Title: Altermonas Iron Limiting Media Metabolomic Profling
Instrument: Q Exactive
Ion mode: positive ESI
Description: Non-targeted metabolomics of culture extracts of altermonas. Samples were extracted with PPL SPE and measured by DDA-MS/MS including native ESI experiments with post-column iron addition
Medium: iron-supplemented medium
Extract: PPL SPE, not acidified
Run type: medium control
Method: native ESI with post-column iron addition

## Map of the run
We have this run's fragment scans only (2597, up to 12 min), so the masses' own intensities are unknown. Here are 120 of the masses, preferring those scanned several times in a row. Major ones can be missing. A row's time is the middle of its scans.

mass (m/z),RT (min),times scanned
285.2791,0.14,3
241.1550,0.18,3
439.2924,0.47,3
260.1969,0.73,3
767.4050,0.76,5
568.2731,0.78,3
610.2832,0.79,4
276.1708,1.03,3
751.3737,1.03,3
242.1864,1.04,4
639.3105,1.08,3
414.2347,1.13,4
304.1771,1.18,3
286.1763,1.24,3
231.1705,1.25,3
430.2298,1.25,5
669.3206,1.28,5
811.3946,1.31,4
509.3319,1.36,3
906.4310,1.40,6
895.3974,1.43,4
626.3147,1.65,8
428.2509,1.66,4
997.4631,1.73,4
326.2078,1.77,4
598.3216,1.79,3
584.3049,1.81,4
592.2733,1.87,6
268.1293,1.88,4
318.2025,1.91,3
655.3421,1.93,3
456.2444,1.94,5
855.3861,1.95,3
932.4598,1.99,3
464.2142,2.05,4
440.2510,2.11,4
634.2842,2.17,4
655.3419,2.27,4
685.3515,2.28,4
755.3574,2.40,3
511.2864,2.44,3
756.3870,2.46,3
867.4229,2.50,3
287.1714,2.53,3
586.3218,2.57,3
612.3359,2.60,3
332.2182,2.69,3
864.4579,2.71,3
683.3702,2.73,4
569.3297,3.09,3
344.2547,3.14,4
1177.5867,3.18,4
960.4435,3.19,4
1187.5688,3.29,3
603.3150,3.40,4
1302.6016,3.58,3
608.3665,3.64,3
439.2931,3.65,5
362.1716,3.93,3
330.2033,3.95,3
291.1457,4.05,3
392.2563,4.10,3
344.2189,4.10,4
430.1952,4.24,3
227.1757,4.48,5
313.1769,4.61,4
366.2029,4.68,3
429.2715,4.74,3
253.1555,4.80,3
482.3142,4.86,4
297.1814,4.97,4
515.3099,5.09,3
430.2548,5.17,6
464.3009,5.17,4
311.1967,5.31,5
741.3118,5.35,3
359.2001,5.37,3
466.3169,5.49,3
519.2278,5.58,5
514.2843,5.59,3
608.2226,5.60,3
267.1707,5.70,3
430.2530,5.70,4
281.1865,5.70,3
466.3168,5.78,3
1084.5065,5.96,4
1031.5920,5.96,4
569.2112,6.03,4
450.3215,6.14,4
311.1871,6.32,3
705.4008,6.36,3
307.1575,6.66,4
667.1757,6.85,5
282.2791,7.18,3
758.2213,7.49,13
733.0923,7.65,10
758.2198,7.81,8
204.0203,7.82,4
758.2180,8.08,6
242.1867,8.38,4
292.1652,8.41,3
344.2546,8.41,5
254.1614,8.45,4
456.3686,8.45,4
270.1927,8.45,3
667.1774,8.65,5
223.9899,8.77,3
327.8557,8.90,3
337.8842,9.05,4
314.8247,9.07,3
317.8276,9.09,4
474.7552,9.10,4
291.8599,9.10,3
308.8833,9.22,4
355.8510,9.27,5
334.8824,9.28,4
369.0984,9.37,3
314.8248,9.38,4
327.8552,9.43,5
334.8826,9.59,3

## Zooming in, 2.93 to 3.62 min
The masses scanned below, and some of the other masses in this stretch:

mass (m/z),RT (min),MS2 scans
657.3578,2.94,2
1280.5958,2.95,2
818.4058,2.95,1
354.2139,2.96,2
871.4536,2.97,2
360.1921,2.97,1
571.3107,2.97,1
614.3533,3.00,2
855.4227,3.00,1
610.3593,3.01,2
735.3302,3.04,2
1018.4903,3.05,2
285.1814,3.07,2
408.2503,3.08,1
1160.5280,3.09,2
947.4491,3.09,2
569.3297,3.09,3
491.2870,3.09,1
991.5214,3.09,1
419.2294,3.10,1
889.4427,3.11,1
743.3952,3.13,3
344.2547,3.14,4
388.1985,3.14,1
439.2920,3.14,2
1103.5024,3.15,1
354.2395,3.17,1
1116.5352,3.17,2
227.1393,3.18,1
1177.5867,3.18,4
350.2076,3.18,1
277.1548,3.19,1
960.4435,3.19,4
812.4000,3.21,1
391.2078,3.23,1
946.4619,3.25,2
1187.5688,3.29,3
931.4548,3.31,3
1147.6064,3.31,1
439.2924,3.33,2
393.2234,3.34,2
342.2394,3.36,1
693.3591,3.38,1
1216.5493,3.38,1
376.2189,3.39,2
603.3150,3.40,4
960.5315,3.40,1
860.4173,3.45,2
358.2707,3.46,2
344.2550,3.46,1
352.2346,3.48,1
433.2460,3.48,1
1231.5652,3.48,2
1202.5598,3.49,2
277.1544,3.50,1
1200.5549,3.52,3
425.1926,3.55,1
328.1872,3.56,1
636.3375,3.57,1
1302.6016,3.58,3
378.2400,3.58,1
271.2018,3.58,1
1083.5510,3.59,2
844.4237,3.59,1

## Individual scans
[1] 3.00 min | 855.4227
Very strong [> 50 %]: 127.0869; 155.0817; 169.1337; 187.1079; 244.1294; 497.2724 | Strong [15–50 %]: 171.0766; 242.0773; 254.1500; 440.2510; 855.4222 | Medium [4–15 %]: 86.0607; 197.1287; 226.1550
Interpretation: Small ions: 171.0766 C7H11N2O3+, 169.1337 C9H17N2O+, 155.0817 C7H11N2O2+, 127.0869 C6H11N2O+, 86.0607 C4H8NO+.

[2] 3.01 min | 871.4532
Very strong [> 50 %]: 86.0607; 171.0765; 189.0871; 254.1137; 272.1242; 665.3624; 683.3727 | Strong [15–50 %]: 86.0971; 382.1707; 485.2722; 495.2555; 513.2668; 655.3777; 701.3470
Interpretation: Small ions: 171.0765 C7H11N2O3+, 86.0971 C5H12N+, 86.0607 C4H8NO+. Often a marker: 86.0971 (leucine or isoleucine immonium); isomers are possible.

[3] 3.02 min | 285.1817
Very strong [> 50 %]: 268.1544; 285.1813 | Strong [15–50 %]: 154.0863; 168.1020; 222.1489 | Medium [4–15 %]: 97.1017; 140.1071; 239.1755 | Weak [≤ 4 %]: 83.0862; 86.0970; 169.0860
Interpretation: Ion C14H25N2O4+, likely [M+H]+ of C14H24N2O4; structure open. Estimated probability 0.76. Class: Carboxylic acids and derivatives.
Annotated peaks:
  97.1017 C7H13+
  140.1071 C8H14NO+
  154.0863 C8H12NO2+
  168.1020 C9H14NO2+
  222.1489 C13H20NO2+ (loss of CH5NO2)
  239.1755 C13H23N2O2+ (loss of CH2O2)
  268.1544 C14H22NO4+ (loss of NH3)
  285.1813 precursor

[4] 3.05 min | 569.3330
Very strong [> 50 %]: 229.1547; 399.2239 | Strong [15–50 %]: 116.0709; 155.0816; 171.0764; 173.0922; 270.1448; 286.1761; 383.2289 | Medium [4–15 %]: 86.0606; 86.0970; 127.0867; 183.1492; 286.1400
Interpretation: Ion C26H45N6O8+, likely [M+H]+ of C26H44N6O8; structure open. Estimated probability 0.96.
Annotated peaks:
  86.0606 C4H8NO+
  86.0970 C5H12N+
  116.0709 C5H10NO2+
  127.0867 C6H11N2O+
  155.0816 C7H11N2O2+
  171.0764 C7H11N2O3+
  173.0922 C7H13N2O3+
  183.1492 C10H19N2O+
  229.1547 C11H21N2O3+
  270.1448 C12H20N3O4+
  286.1400 C12H20N3O5+
  286.1761 C13H24N3O4+
  383.2289 C18H31N4O5+
  399.2239 C18H31N4O6+

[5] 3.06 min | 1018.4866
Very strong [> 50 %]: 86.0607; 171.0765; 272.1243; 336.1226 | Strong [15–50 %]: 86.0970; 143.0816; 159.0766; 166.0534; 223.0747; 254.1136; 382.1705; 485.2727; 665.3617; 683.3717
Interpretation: Small ions: 171.0765 C7H11N2O3+, 159.0766 C6H11N2O3+, 143.0816 C6H11N2O2+, 86.0970 C5H12N+, 86.0607 C4H8NO+. Often a marker: 86.0970 (leucine or isoleucine immonium); isomers are possible.

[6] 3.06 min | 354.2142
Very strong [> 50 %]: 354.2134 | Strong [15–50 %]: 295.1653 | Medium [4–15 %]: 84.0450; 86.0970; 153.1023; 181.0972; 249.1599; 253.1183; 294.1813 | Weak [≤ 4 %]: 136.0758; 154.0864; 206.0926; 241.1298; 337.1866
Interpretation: Composition C16H28N5O4+; not identified further. Estimated probability 0.93. Class: Carboxylic acids and derivatives.
Annotated peaks:
  84.0450 C4H6NO+
  86.0970 C5H12N+
  136.0758 C8H10NO+
  153.1023 C8H13N2O+
  154.0864 C8H12NO2+
  181.0972 C9H13N2O2+
  206.0926 C10H12N3O2+
  241.1298 C10H17N4O3+
  249.1599 C14H21N2O2+
  253.1183 C12H17N2O4+
  294.1813 C15H24N3O3+ (loss of CH4N2O)
  295.1653 C15H23N2O4+ (loss of CH5N3)
  337.1866 C16H25N4O4+ (loss of NH3)
  354.2134 precursor

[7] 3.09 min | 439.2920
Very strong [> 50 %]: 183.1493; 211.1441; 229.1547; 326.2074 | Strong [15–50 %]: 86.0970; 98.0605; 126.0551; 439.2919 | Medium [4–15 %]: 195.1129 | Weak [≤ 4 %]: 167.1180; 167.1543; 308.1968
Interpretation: Ion C22H39N4O5+, likely [M+H]+ of C22H38N4O5; structure open. Estimated probability 0.98. Class: Polypeptides.
Structure candidates for C22H38N4O5 [M+H]+, most likely first:
  CC(C)CC(N)C(=O)N1CCCC1C(=O)N1CCCC1C(=O)NC(CC(C)C)C(=O)O 0.09
  CCC(C)C(N)C(=O)N1CCCC1C(=O)N1CCCC1C(=O)NC(CC(C)C)C(=O)O (in silico) 0.07
  CCC(C)C(NC(=O)C1CCCN1C(=O)C1CCCN1C(=O)C(N)CC(C)C)C(=O)O (in silico) 0.04
  CCC(C)C(N)C(=O)N1CCCC1C(=O)N1CCCC1C(=O)NC(C(=O)O)C(C)CC (in silico) 0.04
  not listed 0.76
Annotated peaks:
  86.0970 C5H12N+
  98.0605 C5H8NO+
  126.0551 C6H8NO2+
  183.1493 C10H19N2O+
  195.1129 C10H15N2O2+
  211.1441 C11H19N2O2+
  229.1547 C11H21N2O3+
  326.2074 C16H28N3O4+
  439.2919 precursor

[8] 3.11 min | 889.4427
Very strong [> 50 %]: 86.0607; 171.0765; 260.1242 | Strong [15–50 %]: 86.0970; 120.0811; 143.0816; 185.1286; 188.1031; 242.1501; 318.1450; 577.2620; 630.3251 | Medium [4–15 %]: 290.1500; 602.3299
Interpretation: Ion formula probably C40H61N10O13+. Estimated probability 0.56.
Annotated peaks:
  86.0607 C4H8NO+
  86.0970 C5H12N+
  120.0811 C8H10N+
  143.0816 C6H11N2O2+
  171.0765 C7H11N2O3+
  185.1286 C9H17N2O2+
  188.1031 C7H14N3O3+
  242.1501 C11H20N3O3+
  260.1242 C10H18N3O5+
  290.1500 C15H20N3O3+
  318.1450 C16H20N3O4+

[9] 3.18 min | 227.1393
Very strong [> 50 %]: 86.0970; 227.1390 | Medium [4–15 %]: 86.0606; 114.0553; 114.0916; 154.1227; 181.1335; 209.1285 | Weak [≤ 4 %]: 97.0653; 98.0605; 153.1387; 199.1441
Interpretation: Ion C11H19N2O3+, likely [M+H]+ of C11H18N2O3; structure open. Estimated probability 0.86. Class: Carboxylic acids and derivatives.
Structure candidates for C11H18N2O3 [M+H]+, most likely first:
  cyclo(L-Leu-L-4-Hyp), CC(C)CC1NC(=O)C2CC(O)CN2C1=O 0.15
  CC(C)CC1NC(=O)C2C(O)CCN2C1=O 0.11
  CCC(C)C1NC(=O)C2CC(O)CN2C1=O 0.06
  CCC(C)C1NC(=O)C2C(O)CCN2C1=O 0.04
  CC(C)CC1N=C(O)C2CCC(O)N2C1=O 0.03
  not listed 0.61
Annotated peaks:
  86.0606 C4H8NO+
  86.0970 C5H12N+
  114.0553 C5H8NO2+
  114.0916 C6H12NO+
  154.1227 C9H16NO+ (loss of C2H3NO2)
  181.1335 C10H17N2O+ (loss of CH2O2)
  209.1285 C11H17N2O2+ (loss of H2O)
  227.1390 precursor

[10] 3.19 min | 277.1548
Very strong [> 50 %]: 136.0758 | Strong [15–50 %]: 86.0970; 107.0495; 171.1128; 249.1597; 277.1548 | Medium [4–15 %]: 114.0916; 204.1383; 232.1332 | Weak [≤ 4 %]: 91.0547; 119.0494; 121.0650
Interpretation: Neutral formula C15H20N2O3 ([M+H]+); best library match Cyclo(Tyr-Leu), SMILES CC(C)CC1NC(=O)C(Cc2ccc(O)cc2)NC1=O. Isomers are not excluded.
Annotated peaks:
  86.0970 C5H12N+
  91.0547 C7H7+
  107.0495 C7H7O+
  114.0916 C6H12NO+
  119.0494 C8H7O+
  121.0650 C8H9O+
  136.0758 C8H10NO+
  171.1128 C8H15N2O2+
  204.1383 C13H18NO+ (loss of C2H3NO2)
  232.1332 C14H18NO2+ (loss of CH3NO)
  249.1597 C14H21N2O2+ (loss of CO)
  277.1548 precursor

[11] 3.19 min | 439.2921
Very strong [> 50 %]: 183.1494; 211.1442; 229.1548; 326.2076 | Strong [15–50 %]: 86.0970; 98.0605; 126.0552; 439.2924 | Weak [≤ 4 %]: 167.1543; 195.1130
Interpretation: Ion C22H39N4O5+, likely [M+H]+ of C22H38N4O5; structure open. Estimated probability 0.97. Class: Polypeptides.
Structure candidates for C22H38N4O5 [M+H]+, most likely first:
  CC(C)CC(N)C(=O)N1CCCC1C(=O)N1CCCC1C(=O)NC(CC(C)C)C(=O)O 0.09
  CCC(C)C(N)C(=O)N1CCCC1C(=O)N1CCCC1C(=O)NC(CC(C)C)C(=O)O (in silico) 0.07
  CCC(C)C(NC(=O)C1CCCN1C(=O)C1CCCN1C(=O)C(N)CC(C)C)C(=O)O (in silico) 0.04
  CCC(C)C(N)C(=O)N1CCCC1C(=O)N1CCCC1C(=O)NC(C(=O)O)C(C)CC (in silico) 0.04
  not listed 0.76
Annotated peaks:
  86.0970 C5H12N+
  98.0605 C5H8NO+
  126.0552 C6H8NO2+
  183.1494 C10H19N2O+
  211.1442 C11H19N2O2+
  229.1548 C11H21N2O3+
  326.2076 C16H28N3O4+
  439.2924 precursor

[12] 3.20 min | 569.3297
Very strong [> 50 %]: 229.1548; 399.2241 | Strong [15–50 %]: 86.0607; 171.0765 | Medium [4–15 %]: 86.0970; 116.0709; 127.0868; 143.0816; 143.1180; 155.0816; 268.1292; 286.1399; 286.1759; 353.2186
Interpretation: Ion C26H45N6O8+, likely [M+H]+ of C26H44N6O8; structure open. Estimated probability 0.96.
Annotated peaks:
  86.0607 C4H8NO+
  86.0970 C5H12N+
  116.0709 C5H10NO2+
  127.0868 C6H11N2O+
  143.0816 C6H11N2O2+
  143.1180 C7H15N2O+
  155.0816 C7H11N2O2+
  171.0765 C7H11N2O3+
  229.1548 C11H21N2O3+
  268.1292 C12H18N3O4+
  286.1399 C12H20N3O5+
  286.1759 C13H24N3O4+
  399.2241 C18H31N4O6+

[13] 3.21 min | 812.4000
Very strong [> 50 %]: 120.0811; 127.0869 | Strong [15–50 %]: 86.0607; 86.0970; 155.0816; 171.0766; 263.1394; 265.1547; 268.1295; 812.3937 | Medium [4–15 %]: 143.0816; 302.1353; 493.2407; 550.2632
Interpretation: Small ions: 171.0766 C7H11N2O3+, 155.0816 C7H11N2O2+, 143.0816 C6H11N2O2+, 127.0869 C6H11N2O+, 120.0811 C8H10N+, 86.0970 C5H12N+, 86.0607 C4H8NO+. Often a marker: 120.0811 (phenylalanine immonium), 86.0970 (leucine or isoleucine immonium); isomers are possible.

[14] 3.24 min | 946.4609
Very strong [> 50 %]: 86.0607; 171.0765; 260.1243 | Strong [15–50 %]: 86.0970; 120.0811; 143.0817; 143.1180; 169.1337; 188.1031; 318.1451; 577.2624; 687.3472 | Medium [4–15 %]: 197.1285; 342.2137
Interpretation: Small ions: 171.0765 C7H11N2O3+, 169.1337 C9H17N2O+, 143.1180 C7H15N2O+, 143.0817 C6H11N2O2+, 120.0811 C8H10N+, 86.0970 C5H12N+, 86.0607 C4H8NO+. Often a marker: 120.0811 (phenylalanine immonium), 86.0970 (leucine or isoleucine immonium); isomers are possible.

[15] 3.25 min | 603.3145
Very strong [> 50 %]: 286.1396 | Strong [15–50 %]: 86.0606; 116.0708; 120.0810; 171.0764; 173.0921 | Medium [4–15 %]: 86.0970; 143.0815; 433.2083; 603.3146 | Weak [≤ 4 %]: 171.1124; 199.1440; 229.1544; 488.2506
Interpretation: Ion C29H43N6O8+, likely [M+H]+ of C29H42N6O8; structure open. Estimated probability 0.98.
Annotated peaks:
  86.0606 C4H8NO+
  86.0970 C5H12N+
  116.0708 C5H10NO2+
  120.0810 C8H10N+
  143.0815 C6H11N2O2+
  171.0764 C7H11N2O3+
  173.0921 C7H13N2O3+
  286.1396 C12H20N3O5+
  433.2083 C21H29N4O6+
  603.3146 precursor

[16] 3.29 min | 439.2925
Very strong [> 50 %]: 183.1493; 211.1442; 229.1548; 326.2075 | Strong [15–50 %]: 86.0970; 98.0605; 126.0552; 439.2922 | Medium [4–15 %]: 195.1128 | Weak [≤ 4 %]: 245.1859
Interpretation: Ion C22H39N4O5+, likely [M+H]+ of C22H38N4O5; structure open. Estimated probability 0.97.
Structure candidates for C22H38N4O5 [M+H]+, most likely first:
  CC(C)CC(N)C(=O)N1CCCC1C(=O)N1CCCC1C(=O)NC(CC(C)C)C(=O)O 0.09
  CCC(C)C(N)C(=O)N1CCCC1C(=O)N1CCCC1C(=O)NC(CC(C)C)C(=O)O (in silico) 0.07
  CCC(C)C(NC(=O)C1CCCN1C(=O)C1CCCN1C(=O)C(N)CC(C)C)C(=O)O (in silico) 0.04
  CCC(C)C(N)C(=O)N1CCCC1C(=O)N1CCCC1C(=O)NC(C(=O)O)C(C)CC (in silico) 0.04
  not listed 0.76
Annotated peaks:
  86.0970 C5H12N+
  98.0605 C5H8NO+
  126.0552 C6H8NO2+
  183.1493 C10H19N2O+
  195.1128 C10H15N2O2+
  211.1442 C11H19N2O2+
  229.1548 C11H21N2O3+
  326.2075 C16H28N3O4+
  439.2922 precursor

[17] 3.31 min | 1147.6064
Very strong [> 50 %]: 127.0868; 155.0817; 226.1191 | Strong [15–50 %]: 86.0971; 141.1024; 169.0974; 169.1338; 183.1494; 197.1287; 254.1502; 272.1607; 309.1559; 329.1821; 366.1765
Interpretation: Small ions: 169.1338 C9H17N2O+, 169.0974 C8H13N2O2+, 155.0817 C7H11N2O2+, 141.1024 C7H13N2O+, 127.0868 C6H11N2O+, 86.0971 C5H12N+. Often a marker: 86.0971 (leucine or isoleucine immonium); isomers are possible.

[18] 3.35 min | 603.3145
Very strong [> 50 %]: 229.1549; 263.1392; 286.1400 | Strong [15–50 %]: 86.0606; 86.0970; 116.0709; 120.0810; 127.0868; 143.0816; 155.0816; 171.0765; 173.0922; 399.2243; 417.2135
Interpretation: Ion C29H43N6O8+, likely [M+H]+ of C29H42N6O8; structure open. Estimated probability 0.80.
Annotated peaks:
  86.0606 C4H8NO+
  86.0970 C5H12N+
  116.0709 C5H10NO2+
  120.0810 C8H10N+
  127.0868 C6H11N2O+
  143.0816 C6H11N2O2+
  155.0816 C7H11N2O2+
  171.0765 C7H11N2O3+
  173.0922 C7H13N2O3+
  229.1549 C11H21N2O3+
  263.1392 C14H19N2O3+
  286.1400 C12H20N3O5+
  399.2243 C18H31N4O6+
  417.2135 C21H29N4O5+

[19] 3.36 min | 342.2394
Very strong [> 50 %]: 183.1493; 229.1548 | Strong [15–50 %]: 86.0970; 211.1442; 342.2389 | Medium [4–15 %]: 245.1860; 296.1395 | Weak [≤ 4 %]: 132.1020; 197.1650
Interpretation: [M+H]+ of C17H31N3O4. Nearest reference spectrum diprotin A, CCC(C)C(N)C(=O)N1CCCC1C(=O)NC(C(=O)O)C(C)CC; the fit is partial, so an isomer is as likely. Class: Organic acids and derivatives > Carboxylic acids and derivatives.
Annotated peaks:
  86.0970 C5H12N+
  132.1020 C6H14NO2+
  183.1493 C10H19N2O+
  211.1442 C11H19N2O2+
  229.1548 C11H21N2O3+
  342.2389 precursor

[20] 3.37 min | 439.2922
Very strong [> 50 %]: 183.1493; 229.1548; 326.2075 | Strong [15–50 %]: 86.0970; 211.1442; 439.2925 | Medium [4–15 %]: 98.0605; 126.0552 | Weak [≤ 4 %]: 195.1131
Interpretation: Ion C22H39N4O5+, likely [M+H]+ of C22H38N4O5; structure open. Estimated probability 0.97. Class: Polypeptides.
Structure candidates for C22H38N4O5 [M+H]+, most likely first:
  CC(C)CC(N)C(=O)N1CCCC1C(=O)N1CCCC1C(=O)NC(CC(C)C)C(=O)O 0.09
  CCC(C)C(N)C(=O)N1CCCC1C(=O)N1CCCC1C(=O)NC(CC(C)C)C(=O)O (in silico) 0.07
  CCC(C)C(NC(=O)C1CCCN1C(=O)C1CCCN1C(=O)C(N)CC(C)C)C(=O)O (in silico) 0.04
  CCC(C)C(N)C(=O)N1CCCC1C(=O)N1CCCC1C(=O)NC(C(=O)O)C(C)CC (in silico) 0.04
  not listed 0.76
Annotated peaks:
  86.0970 C5H12N+
  98.0605 C5H8NO+
  126.0552 C6H8NO2+
  183.1493 C10H19N2O+
  211.1442 C11H19N2O2+
  229.1548 C11H21N2O3+
  326.2075 C16H28N3O4+
  439.2925 precursor

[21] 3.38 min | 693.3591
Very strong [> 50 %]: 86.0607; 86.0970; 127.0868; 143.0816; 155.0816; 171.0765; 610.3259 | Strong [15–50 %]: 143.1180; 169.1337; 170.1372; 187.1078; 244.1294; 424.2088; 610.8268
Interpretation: Ion formula probably C31H49N8O10+. A better scan would help confirm this. Estimated probability 0.73.
Annotated peaks:
  86.0607 C4H8NO+
  86.0970 C5H12N+
  127.0868 C6H11N2O+
  143.0816 C6H11N2O2+
  143.1180 C7H15N2O+
  155.0816 C7H11N2O2+
  169.1337 C9H17N2O+
  171.0765 C7H11N2O3+
  187.1078 C8H15N2O3+
  244.1294 C10H18N3O4+

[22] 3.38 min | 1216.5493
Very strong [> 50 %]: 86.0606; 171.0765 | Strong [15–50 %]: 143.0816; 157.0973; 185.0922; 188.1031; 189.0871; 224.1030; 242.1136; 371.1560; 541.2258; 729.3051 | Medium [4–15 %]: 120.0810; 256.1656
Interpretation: Small ions: 171.0765 C7H11N2O3+, 157.0973 C7H13N2O2+, 143.0816 C6H11N2O2+, 120.0810 C8H10N+, 86.0606 C4H8NO+.

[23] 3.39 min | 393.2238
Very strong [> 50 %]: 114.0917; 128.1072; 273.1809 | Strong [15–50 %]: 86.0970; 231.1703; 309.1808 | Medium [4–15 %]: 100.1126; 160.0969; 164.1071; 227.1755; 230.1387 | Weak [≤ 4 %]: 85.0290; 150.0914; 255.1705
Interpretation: Ion formula probably C17H33N2O8+. Estimated probability 0.74.
Annotated peaks:
  86.0970 C5H12N+
  100.1126 C6H14N+
  114.0917 C6H12NO+
  128.1072 C7H14NO+
  160.0969 C7H14NO3+
  164.1071 C10H14NO+
  227.1755 C12H23N2O2+
  230.1387 C11H20NO4+
  231.1703 C11H23N2O3+
  273.1809 C13H25N2O4+
  309.1808 C16H25N2O4+

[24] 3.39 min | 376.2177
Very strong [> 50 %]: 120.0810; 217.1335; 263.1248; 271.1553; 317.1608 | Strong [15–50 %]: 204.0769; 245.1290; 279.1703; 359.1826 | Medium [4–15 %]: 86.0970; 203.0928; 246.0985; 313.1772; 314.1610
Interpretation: Small ions: 120.0810 C8H10N+, 86.0970 C5H12N+. Often a marker: 120.0810 (phenylalanine immonium); isomers are possible.

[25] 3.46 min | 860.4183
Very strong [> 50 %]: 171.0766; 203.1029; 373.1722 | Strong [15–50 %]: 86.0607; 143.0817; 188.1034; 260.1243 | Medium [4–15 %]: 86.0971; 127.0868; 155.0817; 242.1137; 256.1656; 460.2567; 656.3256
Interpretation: Ion C39H58N9O13+, likely [M+H]+ of C39H57N9O13; structure open. Estimated probability 0.93. Class: Polypeptides.
Annotated peaks:
  86.0607 C4H8NO+
  86.0971 C5H12N+
  127.0868 C6H11N2O+
  143.0817 C6H11N2O2+
  155.0817 C7H11N2O2+
  171.0766 C7H11N2O3+
  188.1034 C7H14N3O3+
  203.1029 C8H15N2O4+
  242.1137 C10H16N3O4+
  256.1656 C12H22N3O3+
  260.1243 C10H18N3O5+

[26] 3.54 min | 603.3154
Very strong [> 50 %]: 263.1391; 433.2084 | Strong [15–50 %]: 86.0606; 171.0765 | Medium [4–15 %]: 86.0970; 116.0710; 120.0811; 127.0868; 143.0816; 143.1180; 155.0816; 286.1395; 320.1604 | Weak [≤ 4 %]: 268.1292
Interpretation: Ion C29H43N6O8+, likely [M+H]+ of C29H42N6O8; structure open. Estimated probability 0.99.
Annotated peaks:
  86.0606 C4H8NO+
  86.0970 C5H12N+
  116.0710 C5H10NO2+
  120.0811 C8H10N+
  127.0868 C6H11N2O+
  143.0816 C6H11N2O2+
  143.1180 C7H15N2O+
  155.0816 C7H11N2O2+
  171.0765 C7H11N2O3+
  263.1391 C14H19N2O3+
  286.1395 C12H20N3O5+
  320.1604 C16H22N3O4+
  433.2084 C21H29N4O6+

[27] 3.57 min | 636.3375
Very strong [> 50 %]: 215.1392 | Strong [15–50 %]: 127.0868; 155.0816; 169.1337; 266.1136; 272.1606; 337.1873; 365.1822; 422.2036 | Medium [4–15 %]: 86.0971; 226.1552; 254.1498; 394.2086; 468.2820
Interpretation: Ion C29H46N7O9+, likely [M+H]+ of C29H45N7O9; structure open. Estimated probability 0.96.
Structure candidates for C29H45N7O9 [M+H]+, most likely first:
  CC(C)C(NC(=O)C1CCCN1C(=O)CNC(=O)C(NC(=O)C1CCCN1C(=O)CNC(=O)C1CCC(=O)N1)C(C)C)C(=O)O (in silico) 0.15
  not listed 0.85
Annotated peaks:
  86.0971 C5H12N+
  127.0868 C6H11N2O+
  155.0816 C7H11N2O2+
  169.1337 C9H17N2O+
  215.1392 C10H19N2O3+
  226.1552 C11H20N3O2+
  254.1498 C12H20N3O3+
  266.1136 C12H16N3O4+
  272.1606 C12H22N3O4+
  422.2036 C19H28N5O6+
  468.2820 C22H38N5O6+

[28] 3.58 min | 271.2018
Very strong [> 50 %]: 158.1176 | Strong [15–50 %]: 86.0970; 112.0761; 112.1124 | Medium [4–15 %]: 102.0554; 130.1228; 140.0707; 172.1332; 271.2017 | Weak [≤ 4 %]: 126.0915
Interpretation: Ion C14H27N2O3+, likely [M+H]+ of C14H26N2O3; structure open. Estimated probability 0.95.
Structure candidates for C14H26N2O3 [M+H]+, most likely first:
  CC(C)CC(NC(C)C(=O)NC1CCCC1)C(=O)O 0.45
  CC(C)CC(NC(C)C(=O)N1CCCCC1)C(=O)O 0.19
  not listed 0.36
Annotated peaks:
  86.0970 C5H12N+
  102.0554 C4H8NO2+
  112.0761 C6H10NO+
  112.1124 C7H14N+
  130.1228 C7H16NO+
  140.0707 C7H10NO2+
  158.1176 C8H16NO2+
  172.1332 C9H18NO2+ (loss of C5H9NO)
  271.2017 precursor

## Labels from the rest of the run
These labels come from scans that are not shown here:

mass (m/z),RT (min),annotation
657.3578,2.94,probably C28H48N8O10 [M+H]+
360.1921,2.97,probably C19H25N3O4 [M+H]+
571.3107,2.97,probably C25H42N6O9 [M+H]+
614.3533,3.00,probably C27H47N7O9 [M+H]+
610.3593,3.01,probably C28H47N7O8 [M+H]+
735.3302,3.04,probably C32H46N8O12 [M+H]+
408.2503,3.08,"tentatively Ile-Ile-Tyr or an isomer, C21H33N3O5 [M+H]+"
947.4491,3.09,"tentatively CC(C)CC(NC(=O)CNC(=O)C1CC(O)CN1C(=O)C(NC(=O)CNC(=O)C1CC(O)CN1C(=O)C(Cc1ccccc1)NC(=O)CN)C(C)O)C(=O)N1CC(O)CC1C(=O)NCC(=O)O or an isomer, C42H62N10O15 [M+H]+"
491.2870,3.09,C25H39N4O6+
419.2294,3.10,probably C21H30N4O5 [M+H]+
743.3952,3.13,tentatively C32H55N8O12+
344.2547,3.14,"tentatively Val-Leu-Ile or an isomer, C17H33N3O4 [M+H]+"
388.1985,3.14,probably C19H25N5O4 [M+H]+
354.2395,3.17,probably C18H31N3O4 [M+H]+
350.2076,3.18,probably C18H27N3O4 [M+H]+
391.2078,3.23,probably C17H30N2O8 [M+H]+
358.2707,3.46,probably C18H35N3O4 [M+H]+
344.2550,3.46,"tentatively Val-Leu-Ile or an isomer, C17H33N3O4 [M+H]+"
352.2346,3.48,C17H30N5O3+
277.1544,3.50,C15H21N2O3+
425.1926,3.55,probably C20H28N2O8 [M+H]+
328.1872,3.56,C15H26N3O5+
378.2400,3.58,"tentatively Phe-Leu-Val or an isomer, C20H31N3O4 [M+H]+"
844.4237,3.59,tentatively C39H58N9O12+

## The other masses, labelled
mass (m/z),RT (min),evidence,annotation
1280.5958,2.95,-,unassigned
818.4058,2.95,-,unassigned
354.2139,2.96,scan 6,C16H28N5O4+
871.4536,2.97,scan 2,unassigned
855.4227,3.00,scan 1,unassigned
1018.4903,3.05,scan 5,unassigned
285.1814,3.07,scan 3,probably C14H24N2O4 [M+H]+
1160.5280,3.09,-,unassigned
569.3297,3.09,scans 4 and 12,probably C26H44N6O8 [M+H]+
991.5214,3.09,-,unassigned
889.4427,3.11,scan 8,tentatively C40H61N10O13+
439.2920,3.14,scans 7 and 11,probably C22H38N4O5 [M+H]+
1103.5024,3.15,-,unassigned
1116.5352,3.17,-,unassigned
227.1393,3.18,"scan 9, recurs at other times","probably C11H18N2O3 [M+H]+ (perhaps background, or a peak's tail)"
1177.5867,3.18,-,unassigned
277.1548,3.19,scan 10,"putatively Cyclo(Tyr-Leu) or an isomer, C15H20N2O3 [M+H]+"
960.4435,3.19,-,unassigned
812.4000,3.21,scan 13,unassigned
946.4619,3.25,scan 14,unassigned
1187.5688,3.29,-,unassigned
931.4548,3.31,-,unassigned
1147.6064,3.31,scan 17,unassigned
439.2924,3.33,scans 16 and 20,probably C22H38N4O5 [M+H]+
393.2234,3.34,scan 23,tentatively C17H33N2O8+
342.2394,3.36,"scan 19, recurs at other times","tentatively diprotin A or an isomer, C17H31N3O4 [M+H]+ (perhaps background, or a peak's tail)"
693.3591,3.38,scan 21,tentatively C31H49N8O10+
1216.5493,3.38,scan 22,unassigned
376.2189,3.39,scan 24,unassigned
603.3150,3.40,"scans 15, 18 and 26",probably C29H42N6O8 [M+H]+
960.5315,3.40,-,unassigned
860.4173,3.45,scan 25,probably C39H57N9O13 [M+H]+
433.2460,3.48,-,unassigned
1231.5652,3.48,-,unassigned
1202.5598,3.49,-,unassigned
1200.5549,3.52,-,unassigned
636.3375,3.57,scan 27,probably C29H45N7O9 [M+H]+
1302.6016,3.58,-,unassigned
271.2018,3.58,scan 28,probably C14H26N2O3 [M+H]+
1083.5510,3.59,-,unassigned